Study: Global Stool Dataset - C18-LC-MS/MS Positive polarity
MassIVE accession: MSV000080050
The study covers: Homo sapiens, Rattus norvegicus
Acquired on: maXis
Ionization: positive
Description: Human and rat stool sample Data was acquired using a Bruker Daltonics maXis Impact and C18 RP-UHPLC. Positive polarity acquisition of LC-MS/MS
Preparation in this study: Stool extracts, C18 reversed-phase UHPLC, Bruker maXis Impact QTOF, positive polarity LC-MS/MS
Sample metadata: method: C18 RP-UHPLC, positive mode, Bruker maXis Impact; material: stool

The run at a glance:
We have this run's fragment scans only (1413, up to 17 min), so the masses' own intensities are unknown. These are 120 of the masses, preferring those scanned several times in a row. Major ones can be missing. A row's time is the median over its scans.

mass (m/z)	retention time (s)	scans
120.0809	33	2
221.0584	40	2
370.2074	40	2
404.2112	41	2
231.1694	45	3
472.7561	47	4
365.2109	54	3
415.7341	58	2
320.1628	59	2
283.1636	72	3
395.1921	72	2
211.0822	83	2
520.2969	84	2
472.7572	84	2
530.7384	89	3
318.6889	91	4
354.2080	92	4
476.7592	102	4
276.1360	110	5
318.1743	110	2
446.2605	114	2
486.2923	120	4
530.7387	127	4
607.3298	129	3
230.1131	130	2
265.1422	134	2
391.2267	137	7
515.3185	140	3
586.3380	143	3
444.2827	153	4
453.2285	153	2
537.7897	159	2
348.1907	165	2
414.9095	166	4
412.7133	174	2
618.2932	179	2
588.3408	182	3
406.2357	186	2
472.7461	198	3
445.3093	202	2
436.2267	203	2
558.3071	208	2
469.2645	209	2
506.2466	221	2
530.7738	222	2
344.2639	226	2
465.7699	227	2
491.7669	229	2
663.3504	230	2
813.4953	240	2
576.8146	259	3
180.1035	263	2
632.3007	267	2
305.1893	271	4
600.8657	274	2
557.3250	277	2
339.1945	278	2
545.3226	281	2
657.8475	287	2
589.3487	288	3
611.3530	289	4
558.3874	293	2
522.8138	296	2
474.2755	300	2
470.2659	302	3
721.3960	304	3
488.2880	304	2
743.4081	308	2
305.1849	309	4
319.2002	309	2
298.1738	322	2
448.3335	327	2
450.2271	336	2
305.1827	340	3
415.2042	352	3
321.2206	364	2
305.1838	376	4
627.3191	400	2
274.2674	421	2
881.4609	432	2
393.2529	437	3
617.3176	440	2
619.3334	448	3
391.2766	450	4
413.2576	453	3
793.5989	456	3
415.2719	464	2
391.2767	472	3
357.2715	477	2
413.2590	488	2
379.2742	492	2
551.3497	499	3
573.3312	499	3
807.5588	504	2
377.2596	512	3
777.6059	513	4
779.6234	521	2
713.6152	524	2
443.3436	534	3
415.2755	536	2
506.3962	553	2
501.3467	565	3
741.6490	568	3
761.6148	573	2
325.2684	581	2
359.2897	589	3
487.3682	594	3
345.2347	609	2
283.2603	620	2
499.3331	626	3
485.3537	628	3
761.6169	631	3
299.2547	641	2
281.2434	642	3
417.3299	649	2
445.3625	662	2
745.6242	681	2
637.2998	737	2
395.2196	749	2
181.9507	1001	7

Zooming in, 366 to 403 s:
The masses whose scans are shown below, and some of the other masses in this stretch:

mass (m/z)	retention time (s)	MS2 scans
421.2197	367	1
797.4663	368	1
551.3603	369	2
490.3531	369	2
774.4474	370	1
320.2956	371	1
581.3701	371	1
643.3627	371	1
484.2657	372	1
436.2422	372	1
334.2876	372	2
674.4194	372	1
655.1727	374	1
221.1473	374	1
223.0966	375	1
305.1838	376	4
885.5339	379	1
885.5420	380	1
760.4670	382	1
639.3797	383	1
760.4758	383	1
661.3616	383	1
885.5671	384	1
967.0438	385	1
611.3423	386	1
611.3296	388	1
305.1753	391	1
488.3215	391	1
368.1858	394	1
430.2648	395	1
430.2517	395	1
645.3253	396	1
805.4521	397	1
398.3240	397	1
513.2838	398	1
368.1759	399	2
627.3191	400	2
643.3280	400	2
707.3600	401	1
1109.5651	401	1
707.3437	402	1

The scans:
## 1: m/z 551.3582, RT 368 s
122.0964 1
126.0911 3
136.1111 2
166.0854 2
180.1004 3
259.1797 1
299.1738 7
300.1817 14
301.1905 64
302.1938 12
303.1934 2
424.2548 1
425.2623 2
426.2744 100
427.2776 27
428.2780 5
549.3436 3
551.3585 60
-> Ion formula probably C32H47N4O4+. (p = 0.50).
Peak formulas, by exact mass:
- 299.1738 = C18H23N2O2+
- 301.1905 = C18H25N2O2+
- 426.2744 = C25H36N3O3+
- 551.3585 = precursor

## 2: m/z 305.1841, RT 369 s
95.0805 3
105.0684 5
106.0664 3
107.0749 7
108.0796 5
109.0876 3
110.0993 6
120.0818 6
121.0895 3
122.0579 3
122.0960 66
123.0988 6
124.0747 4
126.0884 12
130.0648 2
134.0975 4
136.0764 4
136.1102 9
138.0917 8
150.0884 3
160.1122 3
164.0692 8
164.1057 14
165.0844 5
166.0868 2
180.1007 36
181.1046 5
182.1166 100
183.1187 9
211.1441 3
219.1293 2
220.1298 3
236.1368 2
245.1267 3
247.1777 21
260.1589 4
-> Ion formula probably C17H25N2O3+. The call may need more than this one scan. (p = 0.58).
Candidates for C17H24N2O3 [M+H]+, with the chance of each:
- CC(NC(Cc1ccccc1)C(=O)O)C(=O)NC1CCCC1 (in silico), p=0.10
- none of these, p=0.90
Peak formulas, by exact mass:
- 105.0684 = C8H9+
- 108.0796 = C7H10N+
- 120.0818 = C8H10N+
- 122.0960 = C8H12N+
- 138.0917 = C8H12NO+
- 164.0692 = C9H10NO2+
- 164.1057 = C10H14NO+
- 180.1007 = C10H14NO2+
- 182.1166 = C10H16NO2+
- 247.1777 = C15H23N2O+ loss of C2H2O2

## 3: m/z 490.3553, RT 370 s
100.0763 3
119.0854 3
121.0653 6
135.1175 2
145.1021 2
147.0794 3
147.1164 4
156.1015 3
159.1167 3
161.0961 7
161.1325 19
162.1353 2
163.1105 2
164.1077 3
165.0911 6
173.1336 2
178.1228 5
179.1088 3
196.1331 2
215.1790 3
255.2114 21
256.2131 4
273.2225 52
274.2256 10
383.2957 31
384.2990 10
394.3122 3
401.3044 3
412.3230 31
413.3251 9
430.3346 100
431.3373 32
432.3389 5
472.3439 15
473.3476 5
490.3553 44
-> Ion formula probably C29H48NO5+. A better scan would help confirm this. (p = 0.81).
Peak formulas, by exact mass:
- 121.0653 = C8H9O+
- 147.1164 = C11H15+
- 161.0961 = C11H13O+
- 161.1325 = C12H17+
- 165.0911 = C10H13O2+
- 178.1228 = C11H16NO+
- 255.2114 = C19H27+
- 273.2225 = C19H29O+
- 383.2957 = C26H39O2+
- 412.3230 = C27H42NO2+ loss of C2H6O3
- 472.3439 = C29H46NO4+ loss of H2O
- 490.3553 = precursor

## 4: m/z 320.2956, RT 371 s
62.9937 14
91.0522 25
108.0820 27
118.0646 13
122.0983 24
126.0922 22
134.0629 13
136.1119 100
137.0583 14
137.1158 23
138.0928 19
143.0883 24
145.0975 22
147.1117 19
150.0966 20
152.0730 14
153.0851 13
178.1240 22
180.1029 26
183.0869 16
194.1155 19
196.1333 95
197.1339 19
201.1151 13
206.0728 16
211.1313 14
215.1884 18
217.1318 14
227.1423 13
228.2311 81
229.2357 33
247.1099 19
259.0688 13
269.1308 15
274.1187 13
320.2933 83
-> Ion formula probably C21H38NO+. Some main peaks are unassigned, so the spectrum may be mixed.

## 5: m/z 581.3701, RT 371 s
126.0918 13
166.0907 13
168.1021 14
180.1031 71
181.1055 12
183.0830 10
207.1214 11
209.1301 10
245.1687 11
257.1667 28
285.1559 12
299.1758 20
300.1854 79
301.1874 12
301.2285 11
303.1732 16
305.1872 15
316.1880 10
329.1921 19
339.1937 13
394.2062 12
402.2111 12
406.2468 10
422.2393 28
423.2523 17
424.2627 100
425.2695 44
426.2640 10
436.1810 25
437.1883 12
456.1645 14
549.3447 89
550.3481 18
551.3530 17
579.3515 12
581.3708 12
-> Mass differences fit CH4O to 549.3447. Small ions: 126.0918 C7H12NO+.

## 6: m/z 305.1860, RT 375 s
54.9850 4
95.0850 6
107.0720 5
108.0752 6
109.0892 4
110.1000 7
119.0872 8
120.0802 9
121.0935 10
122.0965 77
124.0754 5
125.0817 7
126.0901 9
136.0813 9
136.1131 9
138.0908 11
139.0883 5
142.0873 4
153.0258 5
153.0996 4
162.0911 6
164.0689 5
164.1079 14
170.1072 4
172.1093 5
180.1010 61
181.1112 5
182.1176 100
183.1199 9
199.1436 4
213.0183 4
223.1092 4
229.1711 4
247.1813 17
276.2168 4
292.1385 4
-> Ranked ion formulas (unconfirmed): C17H25N2O3+, score 0.56. Top candidate: [M+H]+ of C17H24N2O3. Assuming C17H25N2O3+: assigned ions: 247.1813 C15H23N2O+, 229.1711 C15H21N2+, 199.1436 C10H19N2O2+, 182.1176 C10H16NO2+, 180.1010 C10H14NO2+, 164.1079 C10H14NO+, 164.0689 C9H10NO2+, 162.0911 C10H12NO+, 138.0908 C8H12NO+, 136.1131 C9H14N+, 126.0901 C7H12NO+, 124.0754 C7H10NO+, 122.0965 C8H12N+, 120.0802 C8H10N+, 95.0850 C7H11+.

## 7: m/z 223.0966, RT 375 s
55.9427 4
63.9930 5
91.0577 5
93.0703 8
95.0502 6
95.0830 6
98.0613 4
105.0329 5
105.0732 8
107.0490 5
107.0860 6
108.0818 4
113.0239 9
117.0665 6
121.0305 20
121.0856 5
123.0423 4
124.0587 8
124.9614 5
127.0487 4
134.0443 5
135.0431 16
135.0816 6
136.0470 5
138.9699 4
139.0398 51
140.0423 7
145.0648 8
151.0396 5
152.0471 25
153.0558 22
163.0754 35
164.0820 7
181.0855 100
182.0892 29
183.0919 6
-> Mass differences fit C2H2O to 181.0855, C2H4O2 to 163.0754. Ranked ion formulas (unconfirmed): C12H15O4+, score 0.85. Top candidate: [M+H]+ of C12H14O4. Assuming C12H15O4+: assigned product ions: 181.0855 C10H13O3+, 163.0754 C10H11O2+, 151.0396 C8H7O3+, 145.0648 C10H9O+, 139.0398 C7H7O3+, 135.0431 C8H7O2+, 113.0239 C5H5O3+, 107.0860 C8H11+, 107.0490 C7H7O+, 105.0329 C7H5O+, 95.0502 C6H7O+, 93.0703 C7H9+. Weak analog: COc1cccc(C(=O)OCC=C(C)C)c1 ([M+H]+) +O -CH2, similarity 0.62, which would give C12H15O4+.

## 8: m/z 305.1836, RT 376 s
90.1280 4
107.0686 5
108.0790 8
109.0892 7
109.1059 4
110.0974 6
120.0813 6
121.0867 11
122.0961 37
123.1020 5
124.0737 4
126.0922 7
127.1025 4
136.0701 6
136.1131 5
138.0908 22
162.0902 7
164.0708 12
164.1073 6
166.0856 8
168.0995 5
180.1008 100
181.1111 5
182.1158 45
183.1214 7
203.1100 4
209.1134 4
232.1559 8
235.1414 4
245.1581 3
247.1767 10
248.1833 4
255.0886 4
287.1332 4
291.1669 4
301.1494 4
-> Ion formula probably C17H25N2O3+. A better scan would help confirm this. (p = 0.72).
Peak formulas, by exact mass:
- 110.0974 = C7H12N+
- 120.0813 = C8H10N+
- 121.0867 = C5H13O3+
- 122.0961 = C8H12N+
- 126.0922 = C7H12NO+
- 138.0908 = C8H12NO+
- 162.0902 = C10H12NO+
- 164.0708 = C9H10NO2+
- 164.1073 = C10H14NO+
- 166.0856 = C9H12NO2+
- 180.1008 = C10H14NO2+
- 182.1158 = C10H16NO2+

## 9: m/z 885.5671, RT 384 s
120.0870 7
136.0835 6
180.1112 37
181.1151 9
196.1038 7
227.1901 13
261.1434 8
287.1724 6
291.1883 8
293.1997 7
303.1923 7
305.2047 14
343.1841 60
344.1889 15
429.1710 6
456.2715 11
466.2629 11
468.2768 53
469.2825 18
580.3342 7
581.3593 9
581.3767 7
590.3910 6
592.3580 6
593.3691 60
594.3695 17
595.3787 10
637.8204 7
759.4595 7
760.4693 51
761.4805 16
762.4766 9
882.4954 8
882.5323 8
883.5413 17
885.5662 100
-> Ion formula probably C49H82NaO12+. This ion alone may not settle the call. (p = 0.66).
Peak formulas, by exact mass:
- 261.1434 = C14H22NaO3+
- 581.3767 = C34H54NaO6+
- 885.5662 = precursor

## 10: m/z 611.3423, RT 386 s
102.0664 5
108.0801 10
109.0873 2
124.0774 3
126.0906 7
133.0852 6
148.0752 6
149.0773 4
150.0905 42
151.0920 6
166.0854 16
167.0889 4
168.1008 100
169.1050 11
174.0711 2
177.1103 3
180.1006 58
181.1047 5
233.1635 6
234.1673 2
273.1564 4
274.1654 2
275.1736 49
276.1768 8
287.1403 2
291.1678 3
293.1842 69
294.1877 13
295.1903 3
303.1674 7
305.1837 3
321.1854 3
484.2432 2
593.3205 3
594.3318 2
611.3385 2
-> Ion formula probably C33H47N4O7+. (p = 0.83). Likely class: Tetrapyrroles and derivatives. A better scan would help confirm this.
Peak formulas, by exact mass:
- 102.0664 = C3H8N3O+
- 108.0801 = C7H10N+
- 126.0906 = C7H12NO+
- 148.0752 = C9H10NO+
- 150.0905 = C9H12NO+
- 166.0854 = C9H12NO2+
- 168.1008 = C9H14NO2+
- 180.1006 = C10H14NO2+
- 233.1635 = C14H21N2O+
- 275.1736 = C16H23N2O2+
- 293.1842 = C16H25N2O3+
- 611.3385 = precursor

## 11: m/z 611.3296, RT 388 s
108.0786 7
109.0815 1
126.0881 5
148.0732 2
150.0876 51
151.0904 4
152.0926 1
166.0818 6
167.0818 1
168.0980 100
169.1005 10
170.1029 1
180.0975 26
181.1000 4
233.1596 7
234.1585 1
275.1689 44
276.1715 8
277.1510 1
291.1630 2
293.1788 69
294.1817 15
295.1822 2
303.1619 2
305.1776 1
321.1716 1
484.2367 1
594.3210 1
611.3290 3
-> Ion formula probably C33H45N4O7+. What was isolated is the M+2 isotope of that ion. (p = 0.76)

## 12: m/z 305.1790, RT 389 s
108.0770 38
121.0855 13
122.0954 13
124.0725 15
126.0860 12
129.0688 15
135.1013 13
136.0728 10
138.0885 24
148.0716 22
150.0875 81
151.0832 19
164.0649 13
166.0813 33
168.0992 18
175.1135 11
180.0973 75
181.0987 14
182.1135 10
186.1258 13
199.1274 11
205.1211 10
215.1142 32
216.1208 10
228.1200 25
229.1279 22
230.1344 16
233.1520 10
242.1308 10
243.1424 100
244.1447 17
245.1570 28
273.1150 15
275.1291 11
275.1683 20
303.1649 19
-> Mass differences fit CH2O to 275.1683, C2H4O2 to 245.1570. Small ions: 135.1013 C6H15O3+, 121.0855 C5H13O3+.

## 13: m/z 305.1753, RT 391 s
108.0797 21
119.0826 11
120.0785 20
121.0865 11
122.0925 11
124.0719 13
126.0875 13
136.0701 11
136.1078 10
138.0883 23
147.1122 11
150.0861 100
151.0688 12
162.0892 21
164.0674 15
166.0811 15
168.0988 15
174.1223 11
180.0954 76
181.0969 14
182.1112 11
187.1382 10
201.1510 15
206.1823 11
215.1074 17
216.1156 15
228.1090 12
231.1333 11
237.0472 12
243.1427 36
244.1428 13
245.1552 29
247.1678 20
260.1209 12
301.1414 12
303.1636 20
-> Ion formula probably C18H25O4+. The call may need more than this one scan. Some main peaks are unassigned, so the spectrum may be mixed.

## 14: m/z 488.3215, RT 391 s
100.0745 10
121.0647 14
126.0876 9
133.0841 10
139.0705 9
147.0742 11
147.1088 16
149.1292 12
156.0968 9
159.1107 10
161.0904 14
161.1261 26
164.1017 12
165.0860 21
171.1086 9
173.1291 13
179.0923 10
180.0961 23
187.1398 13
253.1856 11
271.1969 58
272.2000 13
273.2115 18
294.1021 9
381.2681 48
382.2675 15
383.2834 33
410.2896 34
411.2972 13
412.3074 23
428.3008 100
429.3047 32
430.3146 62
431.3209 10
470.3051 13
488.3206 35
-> Mass differences fit C2H4O2 to 428.3008. Small ions: 161.0904 C6H13N2O3+.

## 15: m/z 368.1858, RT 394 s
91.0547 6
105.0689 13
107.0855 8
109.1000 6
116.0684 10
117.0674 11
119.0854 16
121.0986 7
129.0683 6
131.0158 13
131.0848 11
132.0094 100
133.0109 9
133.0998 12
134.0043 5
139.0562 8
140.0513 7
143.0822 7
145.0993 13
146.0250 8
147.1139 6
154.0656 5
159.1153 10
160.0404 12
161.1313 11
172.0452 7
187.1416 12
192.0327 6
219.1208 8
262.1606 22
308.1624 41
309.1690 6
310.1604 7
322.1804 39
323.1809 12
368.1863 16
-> Ion C19H30NO4S+, likely [M+H]+ of C19H29NO4S; structure open.

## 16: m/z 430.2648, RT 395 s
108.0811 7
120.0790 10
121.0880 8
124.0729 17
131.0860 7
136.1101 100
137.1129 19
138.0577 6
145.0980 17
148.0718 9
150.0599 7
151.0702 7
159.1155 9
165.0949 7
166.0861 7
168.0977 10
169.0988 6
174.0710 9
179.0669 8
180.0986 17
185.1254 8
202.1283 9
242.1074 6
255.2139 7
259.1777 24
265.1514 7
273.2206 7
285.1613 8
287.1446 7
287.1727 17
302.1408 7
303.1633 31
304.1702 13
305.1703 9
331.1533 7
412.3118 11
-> Small ions: 131.0860 C10H11+, 108.0811 C7H10N+.

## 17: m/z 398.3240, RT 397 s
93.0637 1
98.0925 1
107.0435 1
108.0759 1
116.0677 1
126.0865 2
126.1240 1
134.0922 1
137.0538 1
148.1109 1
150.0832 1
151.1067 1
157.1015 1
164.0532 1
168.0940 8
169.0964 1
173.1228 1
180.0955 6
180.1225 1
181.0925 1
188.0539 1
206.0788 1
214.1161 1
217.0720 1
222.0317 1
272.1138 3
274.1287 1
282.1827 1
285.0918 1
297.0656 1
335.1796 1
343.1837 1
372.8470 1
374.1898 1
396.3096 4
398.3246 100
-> Small ions: 157.1015 C12H13+, 151.1067 C5H15N2O3+.

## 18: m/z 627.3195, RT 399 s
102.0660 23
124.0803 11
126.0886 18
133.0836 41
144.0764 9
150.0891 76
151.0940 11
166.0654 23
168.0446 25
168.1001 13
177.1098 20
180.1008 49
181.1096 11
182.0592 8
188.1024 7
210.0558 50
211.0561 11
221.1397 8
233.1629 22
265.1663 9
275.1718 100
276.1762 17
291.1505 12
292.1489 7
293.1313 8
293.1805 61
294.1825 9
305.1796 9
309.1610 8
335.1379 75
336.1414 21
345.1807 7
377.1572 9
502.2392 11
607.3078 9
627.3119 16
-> Ion C33H47N4O6S+, likely [M+H]+ of C33H46N4O6S; structure open. (p = 0.76).
Peak formulas, by exact mass:
- 102.0660 = C3H8N3O+
- 144.0764 = C5H10N3O2+
- 180.1008 = C10H14NO2+
- 188.1024 = C7H14N3O3+
- 210.0558 = C13H8NO2+
- 211.0561 = C14H11S+
- 233.1629 = C14H21N2O+
- 265.1663 = C13H21N4O2+
- 275.1718 = C11H23N4O4+

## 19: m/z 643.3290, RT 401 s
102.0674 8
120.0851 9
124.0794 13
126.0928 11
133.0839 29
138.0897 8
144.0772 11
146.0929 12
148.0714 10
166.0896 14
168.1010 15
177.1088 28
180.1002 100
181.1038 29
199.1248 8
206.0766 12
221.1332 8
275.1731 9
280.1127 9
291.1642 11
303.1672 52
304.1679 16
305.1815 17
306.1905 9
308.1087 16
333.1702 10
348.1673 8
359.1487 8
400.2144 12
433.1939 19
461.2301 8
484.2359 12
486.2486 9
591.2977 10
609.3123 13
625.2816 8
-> Ion formula probably C28H47N6O11+. The call may need more than this one scan. (p = 0.60).
Peak formulas, by exact mass:
- 144.0772 = C5H10N3O2+
- 146.0929 = C5H12N3O2+
- 148.0714 = C4H10N3O3+
- 168.1010 = C9H14NO2+
- 206.0766 = C6H12N3O5+
- 221.1332 = C17H17+
- 291.1642 = C11H23N4O5+
- 305.1815 = C12H25N4O5+
- 400.2144 = C16H34NO10+
- 591.2977 = C24H43N6O11+ loss of C4H4

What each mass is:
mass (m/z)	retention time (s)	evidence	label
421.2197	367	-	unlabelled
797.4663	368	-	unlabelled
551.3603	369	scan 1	tentatively C32H47N4O4+
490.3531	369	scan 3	tentatively C29H48NO5+
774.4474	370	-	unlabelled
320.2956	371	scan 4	tentatively C21H38NO+ (the spectrum may be mixed)
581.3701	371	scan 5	unlabelled
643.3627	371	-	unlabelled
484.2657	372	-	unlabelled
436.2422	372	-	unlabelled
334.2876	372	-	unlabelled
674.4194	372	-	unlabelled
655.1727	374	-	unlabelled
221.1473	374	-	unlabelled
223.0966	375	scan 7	unlabelled
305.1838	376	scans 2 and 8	tentatively C17H25N2O3+
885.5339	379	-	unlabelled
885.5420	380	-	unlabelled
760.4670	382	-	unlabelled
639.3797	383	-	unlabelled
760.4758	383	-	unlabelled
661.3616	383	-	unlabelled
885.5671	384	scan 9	tentatively C49H82NaO12+
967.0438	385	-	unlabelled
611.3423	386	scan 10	tentatively C33H47N4O7+
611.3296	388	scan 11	perhaps an isotope peak of C33H45N4O7+
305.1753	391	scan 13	tentatively C18H25O4+ (the spectrum may be mixed)
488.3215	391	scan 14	unlabelled
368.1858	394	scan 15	probably C19H29NO4S [M+H]+
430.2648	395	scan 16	unlabelled
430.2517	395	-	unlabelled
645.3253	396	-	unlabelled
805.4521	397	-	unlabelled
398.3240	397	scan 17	unlabelled
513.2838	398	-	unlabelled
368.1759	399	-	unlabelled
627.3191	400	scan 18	probably C33H46N4O6S [M+H]+
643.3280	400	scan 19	tentatively C28H47N6O11+
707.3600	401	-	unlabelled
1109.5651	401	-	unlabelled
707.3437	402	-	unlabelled